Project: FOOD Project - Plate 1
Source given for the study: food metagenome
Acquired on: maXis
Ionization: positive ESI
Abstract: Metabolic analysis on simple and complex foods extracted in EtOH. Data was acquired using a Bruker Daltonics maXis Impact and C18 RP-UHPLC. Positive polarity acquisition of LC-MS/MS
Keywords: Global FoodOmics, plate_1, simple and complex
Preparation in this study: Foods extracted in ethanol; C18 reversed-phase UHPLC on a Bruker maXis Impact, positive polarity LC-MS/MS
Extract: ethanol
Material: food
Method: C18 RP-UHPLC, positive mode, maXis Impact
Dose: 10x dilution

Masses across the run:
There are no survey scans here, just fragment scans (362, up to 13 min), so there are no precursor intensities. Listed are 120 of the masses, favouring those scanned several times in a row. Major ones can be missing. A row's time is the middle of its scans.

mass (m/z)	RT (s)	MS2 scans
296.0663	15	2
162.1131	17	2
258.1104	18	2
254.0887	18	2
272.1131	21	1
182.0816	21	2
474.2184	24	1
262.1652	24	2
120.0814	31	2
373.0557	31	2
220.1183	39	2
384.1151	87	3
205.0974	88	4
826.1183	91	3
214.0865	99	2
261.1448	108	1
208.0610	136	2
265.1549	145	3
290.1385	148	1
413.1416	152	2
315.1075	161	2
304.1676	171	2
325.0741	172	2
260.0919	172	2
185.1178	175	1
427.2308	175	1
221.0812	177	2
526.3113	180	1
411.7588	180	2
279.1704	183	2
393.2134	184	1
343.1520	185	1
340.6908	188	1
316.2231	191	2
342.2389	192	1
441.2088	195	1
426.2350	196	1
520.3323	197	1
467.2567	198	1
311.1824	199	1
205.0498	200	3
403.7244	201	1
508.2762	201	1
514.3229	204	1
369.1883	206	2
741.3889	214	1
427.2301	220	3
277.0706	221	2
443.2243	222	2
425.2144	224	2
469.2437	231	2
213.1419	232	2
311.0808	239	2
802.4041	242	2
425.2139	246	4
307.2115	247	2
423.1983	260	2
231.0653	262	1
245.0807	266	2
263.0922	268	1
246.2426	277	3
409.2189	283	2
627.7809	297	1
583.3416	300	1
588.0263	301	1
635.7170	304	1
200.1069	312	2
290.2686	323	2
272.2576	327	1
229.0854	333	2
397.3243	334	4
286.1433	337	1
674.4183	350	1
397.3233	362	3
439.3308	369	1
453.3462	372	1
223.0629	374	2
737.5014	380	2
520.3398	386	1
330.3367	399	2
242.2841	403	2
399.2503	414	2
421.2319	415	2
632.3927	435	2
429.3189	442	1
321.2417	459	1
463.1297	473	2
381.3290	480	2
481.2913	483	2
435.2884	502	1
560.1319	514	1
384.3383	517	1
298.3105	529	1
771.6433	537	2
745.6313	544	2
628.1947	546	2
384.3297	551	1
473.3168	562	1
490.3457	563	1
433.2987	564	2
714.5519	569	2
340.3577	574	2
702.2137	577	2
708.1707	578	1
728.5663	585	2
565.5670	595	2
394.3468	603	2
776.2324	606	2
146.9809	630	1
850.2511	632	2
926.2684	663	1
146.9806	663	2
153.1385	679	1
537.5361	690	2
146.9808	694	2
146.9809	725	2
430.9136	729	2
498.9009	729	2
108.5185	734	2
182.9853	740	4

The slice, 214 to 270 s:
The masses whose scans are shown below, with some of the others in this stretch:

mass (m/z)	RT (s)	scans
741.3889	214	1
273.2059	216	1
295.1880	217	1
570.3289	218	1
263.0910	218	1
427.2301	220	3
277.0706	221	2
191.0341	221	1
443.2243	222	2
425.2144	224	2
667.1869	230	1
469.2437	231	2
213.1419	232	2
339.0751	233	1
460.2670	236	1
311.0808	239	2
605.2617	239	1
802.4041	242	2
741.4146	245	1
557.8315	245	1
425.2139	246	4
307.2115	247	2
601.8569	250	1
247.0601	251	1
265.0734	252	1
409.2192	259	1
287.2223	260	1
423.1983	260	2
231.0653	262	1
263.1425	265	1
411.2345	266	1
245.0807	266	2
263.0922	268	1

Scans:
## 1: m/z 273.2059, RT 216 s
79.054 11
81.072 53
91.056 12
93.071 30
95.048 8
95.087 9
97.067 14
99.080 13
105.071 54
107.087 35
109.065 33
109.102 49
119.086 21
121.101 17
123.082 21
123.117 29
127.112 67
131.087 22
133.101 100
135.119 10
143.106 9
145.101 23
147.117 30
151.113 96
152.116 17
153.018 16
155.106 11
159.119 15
Tentative composition C15H29O4+. Confidence 0.55.
Peak assignments:
- 79.054 = C6H7+
- 93.071 = C7H9+
- 95.048 = C6H7O+
- 99.080 = C6H11O+
- 105.071 = C8H9+
- 109.065 = C7H9O+
- 109.102 = C8H13+
- 119.086 = C9H11+
- 121.101 = C9H13+
- 123.082 = C8H11O+
- 123.117 = C9H15+
- 127.112 = C8H15O+
- 131.087 = C10H11+
- 133.101 = C10H13+
- 143.106 = C8H15O2+
- 145.101 = C11H13+
- 147.117 = C11H15+
- 155.106 = C9H15O2+

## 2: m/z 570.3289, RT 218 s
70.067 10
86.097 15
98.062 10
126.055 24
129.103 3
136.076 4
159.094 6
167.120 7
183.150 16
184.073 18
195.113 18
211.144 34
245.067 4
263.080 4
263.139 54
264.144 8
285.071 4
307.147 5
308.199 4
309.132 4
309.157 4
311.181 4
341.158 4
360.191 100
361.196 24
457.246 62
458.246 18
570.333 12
C30H44N5O6+; most likely C30H43N5O6 as [M+H]+. No structure assigned. Confidence 0.85. Class: Polypeptides.
Peak assignments:
- 86.097 = C5H12N+
- 126.055 = C6H8NO2+
- 136.076 = C8H10NO+
- 183.150 = C10H19N2O+
- 195.113 = C10H15N2O2+
- 211.144 = C11H19N2O2+
- 245.067 = C11H9N4O3+
- 263.139 = C14H19N2O3+
- 308.199 = C16H26N3O3+
- 311.181 = C24H23+
- 457.246 = C24H33N4O5+
- 458.246 = C28H32N3O3+
- 570.333 = C30H44N5O6+ (precursor)

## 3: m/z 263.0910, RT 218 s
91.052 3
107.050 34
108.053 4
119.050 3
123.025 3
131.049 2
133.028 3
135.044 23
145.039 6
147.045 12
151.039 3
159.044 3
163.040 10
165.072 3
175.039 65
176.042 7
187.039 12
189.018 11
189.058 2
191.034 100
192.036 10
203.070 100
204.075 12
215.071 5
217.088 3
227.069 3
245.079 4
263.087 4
C14H15O5+; most likely C14H14O5 as [M+H]+. No structure assigned. Confidence 0.96. Class: Coumarins and derivatives.
Peak assignments:
- 107.050 = C7H7O+
- 135.044 = C8H7O2+
- 147.045 = C9H7O2+
- 163.040 = C9H7O3+
- 175.039 = C10H7O3+
- 187.039 = C11H7O3+
- 191.034 = C10H7O4+
- 203.070 = C12H11O3+
- 215.071 = C13H11O3+

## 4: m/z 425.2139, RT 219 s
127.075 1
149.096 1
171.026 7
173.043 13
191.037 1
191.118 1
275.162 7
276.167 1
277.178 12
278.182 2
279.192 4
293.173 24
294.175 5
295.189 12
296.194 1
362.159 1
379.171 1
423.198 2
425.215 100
C20H34NaO8+; most likely C20H34O8 as [M+Na]+. No structure assigned. Confidence 0.97.
Peak assignments:
- 127.075 = C7H11O2+
- 171.026 = C5H8NaO5+
- 173.043 = C5H10NaO5+
- 275.162 = C15H24NaO3+
- 277.178 = C15H26NaO3+
- 293.173 = C15H26NaO4+
- 295.189 = C15H28NaO4+
- 425.215 = C20H34NaO8+ (precursor)

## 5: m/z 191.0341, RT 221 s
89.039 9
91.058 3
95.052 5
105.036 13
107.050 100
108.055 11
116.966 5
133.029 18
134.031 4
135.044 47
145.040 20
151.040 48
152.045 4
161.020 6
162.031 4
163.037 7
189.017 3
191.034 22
C10H7O4+; most likely C10H6O4 as [M+H]+. No structure assigned. Confidence 0.88.
Candidates for C10H6O4 [M+H]+, with the chance of each:
- 32% Ayapin, O=c1ccc2cc3c(cc2o1)OCO3
- 5% 4-hydroxy-1-benzofuran-2,7-dicarbaldehyde, O=Cc1cc2c(O)ccc(C=O)c2o1
- 4% C=C1C(=O)Oc2ccc(cc2)OC1=O
- 59% not listed
Peak assignments:
- 89.039 = C7H5+
- 107.050 = C7H7O+
- 133.029 = C8H5O2+
- 135.044 = C8H7O2+
- 191.034 = C10H7O4+ (precursor)

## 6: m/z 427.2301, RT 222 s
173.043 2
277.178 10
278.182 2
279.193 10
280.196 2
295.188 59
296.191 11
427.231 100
C20H36NaO8+; most likely C20H36O8 as [M+Na]+. No structure assigned. Confidence 0.97.
Peak assignments:
- 277.178 = C15H26NaO3+
- 279.193 = C15H28NaO3+
- 295.188 = C15H28NaO4+
- 427.231 = C20H36NaO8+ (precursor)

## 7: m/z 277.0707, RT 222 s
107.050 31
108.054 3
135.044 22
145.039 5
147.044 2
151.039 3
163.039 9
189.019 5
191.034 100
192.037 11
The ion is C14H13O6+. Confidence 0.98.
Peak assignments:
- 107.050 = C7H7O+
- 135.044 = C8H7O2+
- 163.039 = C9H7O3+
- 191.034 = C10H7O4+

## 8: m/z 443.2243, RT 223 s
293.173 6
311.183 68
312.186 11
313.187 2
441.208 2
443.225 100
Tentative composition C20H36NaO9+. Another ion of the same compound would help confirm this. Confidence 0.78.
Peak assignments:
- 293.173 = C15H26NaO4+
- 311.183 = C15H28NaO5+
- 443.225 = C20H36NaO9+ (precursor)

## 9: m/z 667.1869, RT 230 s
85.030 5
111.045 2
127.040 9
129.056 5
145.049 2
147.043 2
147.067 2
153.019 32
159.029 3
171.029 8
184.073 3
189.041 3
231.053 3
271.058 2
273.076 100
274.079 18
Likely 6''-O-Malonylnaringin, CC1OC(OC2C(Oc3cc(O)c4c(c3)OC(c3ccc(O)cc3)CC4=O)OC(COC(=O)CC(=O)O)C(O)C2O)C(O)C(O)C1O or a close isomer (C30H34O17, [M+H]+). Confidence 0.72. Class: Flavonoids.
Peak assignments:
- 85.030 = C4H5O2+
- 127.040 = C6H7O3+
- 129.056 = C6H9O3+
- 153.019 = C7H5O4+
- 171.029 = C7H7O5+
- 273.076 = C15H13O5+

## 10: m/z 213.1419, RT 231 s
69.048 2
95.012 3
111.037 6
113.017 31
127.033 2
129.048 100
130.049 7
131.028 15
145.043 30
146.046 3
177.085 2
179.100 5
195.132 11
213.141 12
Ranked ion formulas (unconfirmed): C11H21N2S+, score 0.13. Losses from the precursor: H2O to 195.132.

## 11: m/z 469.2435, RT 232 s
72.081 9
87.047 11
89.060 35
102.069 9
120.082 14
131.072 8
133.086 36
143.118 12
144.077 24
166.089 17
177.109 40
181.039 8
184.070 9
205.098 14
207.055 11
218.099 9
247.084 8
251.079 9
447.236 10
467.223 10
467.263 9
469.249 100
C25H33N4O5+; most likely C25H32N4O5 as [M+H]+. No structure assigned. Confidence 0.88. Class: Polypeptides. A better scan would help confirm this.
Candidates for C25H32N4O5 [M+H]+, with the chance of each:
- 37% CC(C)C(N)C(=O)NCC(=O)NC(Cc1ccccc1)C(=O)NC(Cc1ccccc1)C(=O)O
- 7% CCCC(N)C(=O)NCC(=O)NC(Cc1ccccc1)C(=O)NC(Cc1ccccc1)C(=O)O
- 56% not listed
Peak assignments:
- 72.081 = C4H10N+
- 120.082 = C8H10N+
- 131.072 = C6H11O3+
- 143.118 = C7H15N2O+
- 144.077 = C5H10N3O2+
- 205.098 = C11H13N2O2+
- 207.055 = C13H7N2O+
- 247.084 = C11H11N4O3+
- 251.079 = C10H11N4O4+
- 469.249 = C25H33N4O5+ (precursor)

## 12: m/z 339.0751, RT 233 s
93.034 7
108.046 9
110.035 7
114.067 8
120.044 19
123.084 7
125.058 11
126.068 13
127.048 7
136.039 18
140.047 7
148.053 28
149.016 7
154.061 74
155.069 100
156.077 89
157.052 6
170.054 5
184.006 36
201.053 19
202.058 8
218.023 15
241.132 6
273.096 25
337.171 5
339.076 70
C13H15N4O5S+; most likely C13H14N4O5S as [M+H]+. No structure assigned. Confidence 0.99. Class: Benzene and substituted derivatives.
Candidates for C13H14N4O5S [M+H]+, with the chance of each:
- 49% COc1cc(NS(=O)(=O)c2ccc(NC=O)cc2)nc(OC)n1
- 6% COc1cc(OC)nc(NS(=O)(=O)c2ccc(NC=O)cc2)n1 (in silico)
- 45% not listed
Peak assignments:
- 93.034 = C6H5O+
- 108.046 = C6H6NO+
- 110.035 = C4H4N3O+
- 114.067 = C4H8N3O+
- 140.047 = C5H6N3O2+
- 154.061 = C6H8N3O2+
- 156.077 = C6H10N3O2+
- 157.052 = C8H5N4+
- 184.006 = C7H6NO3S+
- 201.053 = C7H9N2O5+
- 218.023 = C6H8N3O4S+
- 339.076 = C13H15N4O5S+ (precursor)

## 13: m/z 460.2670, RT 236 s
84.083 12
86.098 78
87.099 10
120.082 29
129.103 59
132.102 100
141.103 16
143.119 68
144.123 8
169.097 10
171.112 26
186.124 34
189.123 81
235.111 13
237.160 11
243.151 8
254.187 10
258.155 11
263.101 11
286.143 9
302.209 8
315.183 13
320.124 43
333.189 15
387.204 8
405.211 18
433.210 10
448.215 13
Low-mass fragments fit 143.119 C7H15N2O+, 120.082 C8H10N+, 86.098 C5H12N+. Often a marker: 120.082 (phenylalanine immonium), 86.098 (leucine or isoleucine immonium); isomers are possible.

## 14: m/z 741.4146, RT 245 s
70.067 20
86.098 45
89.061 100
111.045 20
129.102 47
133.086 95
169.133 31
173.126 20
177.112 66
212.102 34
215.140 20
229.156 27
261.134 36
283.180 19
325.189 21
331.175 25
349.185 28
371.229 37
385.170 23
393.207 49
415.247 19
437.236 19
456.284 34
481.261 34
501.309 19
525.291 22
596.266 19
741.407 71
Low-mass fragments fit 111.045 C6H7O2+, 89.061 C4H9O2+, 86.098 C5H12N+. Often a marker: 89.061 (polyethylene glycol unit); isomers are possible.

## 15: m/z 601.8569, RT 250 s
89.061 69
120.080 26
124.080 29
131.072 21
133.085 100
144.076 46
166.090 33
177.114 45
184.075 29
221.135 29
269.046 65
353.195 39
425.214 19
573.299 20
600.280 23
Low-mass fragments fit 144.076 C5H10N3O2+, 89.061 C4H9O2+. Often a marker: 89.061 (polyethylene glycol unit); isomers are possible.

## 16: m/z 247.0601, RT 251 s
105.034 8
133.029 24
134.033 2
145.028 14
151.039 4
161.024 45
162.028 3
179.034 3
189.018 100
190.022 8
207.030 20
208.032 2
C13H11O5+; most likely C13H10O5 as [M+H]+. No structure assigned. Confidence 0.87.
Peak assignments:
- 105.034 = C7H5O+
- 133.029 = C8H5O2+
- 145.028 = C9H5O2+
- 161.024 = C9H5O3+
- 207.030 = C10H7O5+

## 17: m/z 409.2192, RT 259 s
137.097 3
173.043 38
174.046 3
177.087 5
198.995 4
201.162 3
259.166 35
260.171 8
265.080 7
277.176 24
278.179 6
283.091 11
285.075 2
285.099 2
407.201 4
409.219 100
C20H34NaO7+; most likely C20H34O7 as [M+Na]+. No structure assigned. Confidence 0.93.
Peak assignments:
- 137.097 = C9H13O+
- 173.043 = C5H10NaO5+
- 259.166 = C15H24NaO2+
- 277.176 = C15H26NaO3+
- 409.219 = C20H34NaO7+ (precursor)

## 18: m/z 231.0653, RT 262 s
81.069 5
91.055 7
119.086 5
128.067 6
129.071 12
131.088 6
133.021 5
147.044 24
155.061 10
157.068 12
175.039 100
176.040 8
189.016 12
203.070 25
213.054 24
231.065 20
The ion is C13H11O4+. Confidence 0.97.
Candidates for C13H10O4 [M+H]+, with the chance of each:
- 4% (1,4-dioxonaphthalen-2-yl) propanoate, CCC(=O)OC1=CC(=O)c2ccccc2C1=O
- 4% (5,8-dioxonaphthalen-1-yl) propanoate, CCC(=O)Oc1cccc2c1C(=O)C=CC2=O
- 3% 5-methoxy-2-prop-1-ynoxyindene-1,3-dione, CC#COC1C(=O)c2ccc(OC)cc2C1=O
- 89% not listed
Peak assignments:
- 91.055 = C7H7+
- 129.071 = C10H9+
- 147.044 = C9H7O2+
- 175.039 = C10H7O3+
- 203.070 = C12H11O3+
- 231.065 = C13H11O4+ (precursor)

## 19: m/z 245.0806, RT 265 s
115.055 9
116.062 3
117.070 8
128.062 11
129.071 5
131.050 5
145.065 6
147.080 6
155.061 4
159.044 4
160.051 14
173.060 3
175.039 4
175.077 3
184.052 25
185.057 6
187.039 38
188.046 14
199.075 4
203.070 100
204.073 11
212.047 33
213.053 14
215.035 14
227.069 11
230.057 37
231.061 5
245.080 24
The ion is C14H13O4+. Confidence 1.00.
Peak assignments:
- 115.055 = C9H7+
- 117.070 = C9H9+
- 129.071 = C10H9+
- 131.050 = C9H7O+
- 145.065 = C10H9O+
- 147.080 = C10H11O+
- 159.044 = C10H7O2+
- 175.039 = C10H7O3+
- 187.039 = C11H7O3+
- 203.070 = C12H11O3+
- 215.035 = C12H7O4+
- 227.069 = C14H11O3+
- 245.080 = C14H13O4+ (precursor)

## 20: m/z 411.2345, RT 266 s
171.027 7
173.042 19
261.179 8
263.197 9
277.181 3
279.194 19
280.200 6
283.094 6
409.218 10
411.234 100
C20H36NaO7+; most likely C20H36O7 as [M+Na]+. No structure assigned. Confidence 0.95.
Peak assignments:
- 171.027 = C5H8NaO5+
- 173.042 = C5H10NaO5+
- 263.197 = C15H28NaO2+
- 277.181 = C17H25O3+
- 279.194 = C15H28NaO3+
- 411.234 = C20H36NaO7+ (precursor)

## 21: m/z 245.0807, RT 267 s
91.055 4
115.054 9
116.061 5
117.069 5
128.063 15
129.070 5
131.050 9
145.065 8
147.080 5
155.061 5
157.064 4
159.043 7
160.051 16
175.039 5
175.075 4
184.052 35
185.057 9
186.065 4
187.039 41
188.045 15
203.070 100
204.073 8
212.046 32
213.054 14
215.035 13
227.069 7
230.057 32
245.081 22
The ion is C14H13O4+. Confidence 1.00.
Peak assignments:
- 91.055 = C7H7+
- 115.054 = C9H7+
- 117.069 = C9H9+
- 129.070 = C10H9+
- 131.050 = C9H7O+
- 145.065 = C10H9O+
- 175.039 = C10H7O3+
- 175.075 = C11H11O2+
- 187.039 = C11H7O3+
- 203.070 = C12H11O3+
- 213.054 = C13H9O3+
- 215.035 = C12H7O4+
- 245.081 = C14H13O4+ (precursor)

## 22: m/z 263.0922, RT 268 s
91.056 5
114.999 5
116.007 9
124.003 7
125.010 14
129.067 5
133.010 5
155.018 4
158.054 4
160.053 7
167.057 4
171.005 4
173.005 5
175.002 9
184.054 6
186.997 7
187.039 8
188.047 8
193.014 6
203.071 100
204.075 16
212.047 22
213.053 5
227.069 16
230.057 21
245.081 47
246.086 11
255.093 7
C14H15O5+; most likely C14H14O5 as [M+H]+. No structure assigned. Confidence 0.90.
Candidates for C14H14O5 [M+H]+, with the chance of each:
- 38% Khellactone, CC1(C)Oc2ccc3ccc(=O)oc3c2C(O)C1O
- 62% not listed
Peak assignments:
- 187.039 = C11H7O3+
- 193.014 = C9H5O5+
- 203.071 = C12H11O3+
- 245.081 = C14H13O4+

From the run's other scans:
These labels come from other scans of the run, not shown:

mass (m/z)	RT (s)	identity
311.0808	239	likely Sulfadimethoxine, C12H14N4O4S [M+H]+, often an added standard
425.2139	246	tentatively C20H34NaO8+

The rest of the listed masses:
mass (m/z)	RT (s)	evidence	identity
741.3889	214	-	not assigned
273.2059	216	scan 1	tentatively C15H29O4+
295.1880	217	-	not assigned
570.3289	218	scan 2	probably C30H43N5O6 [M+H]+
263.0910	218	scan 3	probably C14H14O5 [M+H]+
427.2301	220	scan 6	probably C20H36O8 [M+Na]+
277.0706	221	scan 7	C14H13O6+
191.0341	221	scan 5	probably C10H6O4 [M+H]+
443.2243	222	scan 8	tentatively C20H36NaO9+
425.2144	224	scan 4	probably C20H34O8 [M+Na]+
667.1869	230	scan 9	likely 6''-O-Malonylnaringin or an isomer, C30H34O17 [M+H]+
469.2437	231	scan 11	probably C25H32N4O5 [M+H]+
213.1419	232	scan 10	not assigned
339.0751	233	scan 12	probably C13H14N4O5S [M+H]+
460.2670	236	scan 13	not assigned
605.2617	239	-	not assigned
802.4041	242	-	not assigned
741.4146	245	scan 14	not assigned
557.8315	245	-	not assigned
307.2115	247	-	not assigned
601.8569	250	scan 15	not assigned
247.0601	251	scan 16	probably C13H10O5 [M+H]+
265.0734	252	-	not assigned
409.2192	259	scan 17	probably C20H34O7 [M+Na]+
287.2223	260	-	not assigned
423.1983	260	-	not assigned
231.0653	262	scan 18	C13H11O4+
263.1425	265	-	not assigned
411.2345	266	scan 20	probably C20H36O7 [M+Na]+
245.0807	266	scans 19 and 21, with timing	probably [M+H-H2O]+ of the molecule that gives 263.0922 (C14H14O5)
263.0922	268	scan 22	probably C14H14O5 [M+H]+

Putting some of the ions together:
- At 268 s, 2 masses probably come from one molecule, C14H14O5: 263.0922 [M+H]+ and 245.0807 [M+H-H2O]+.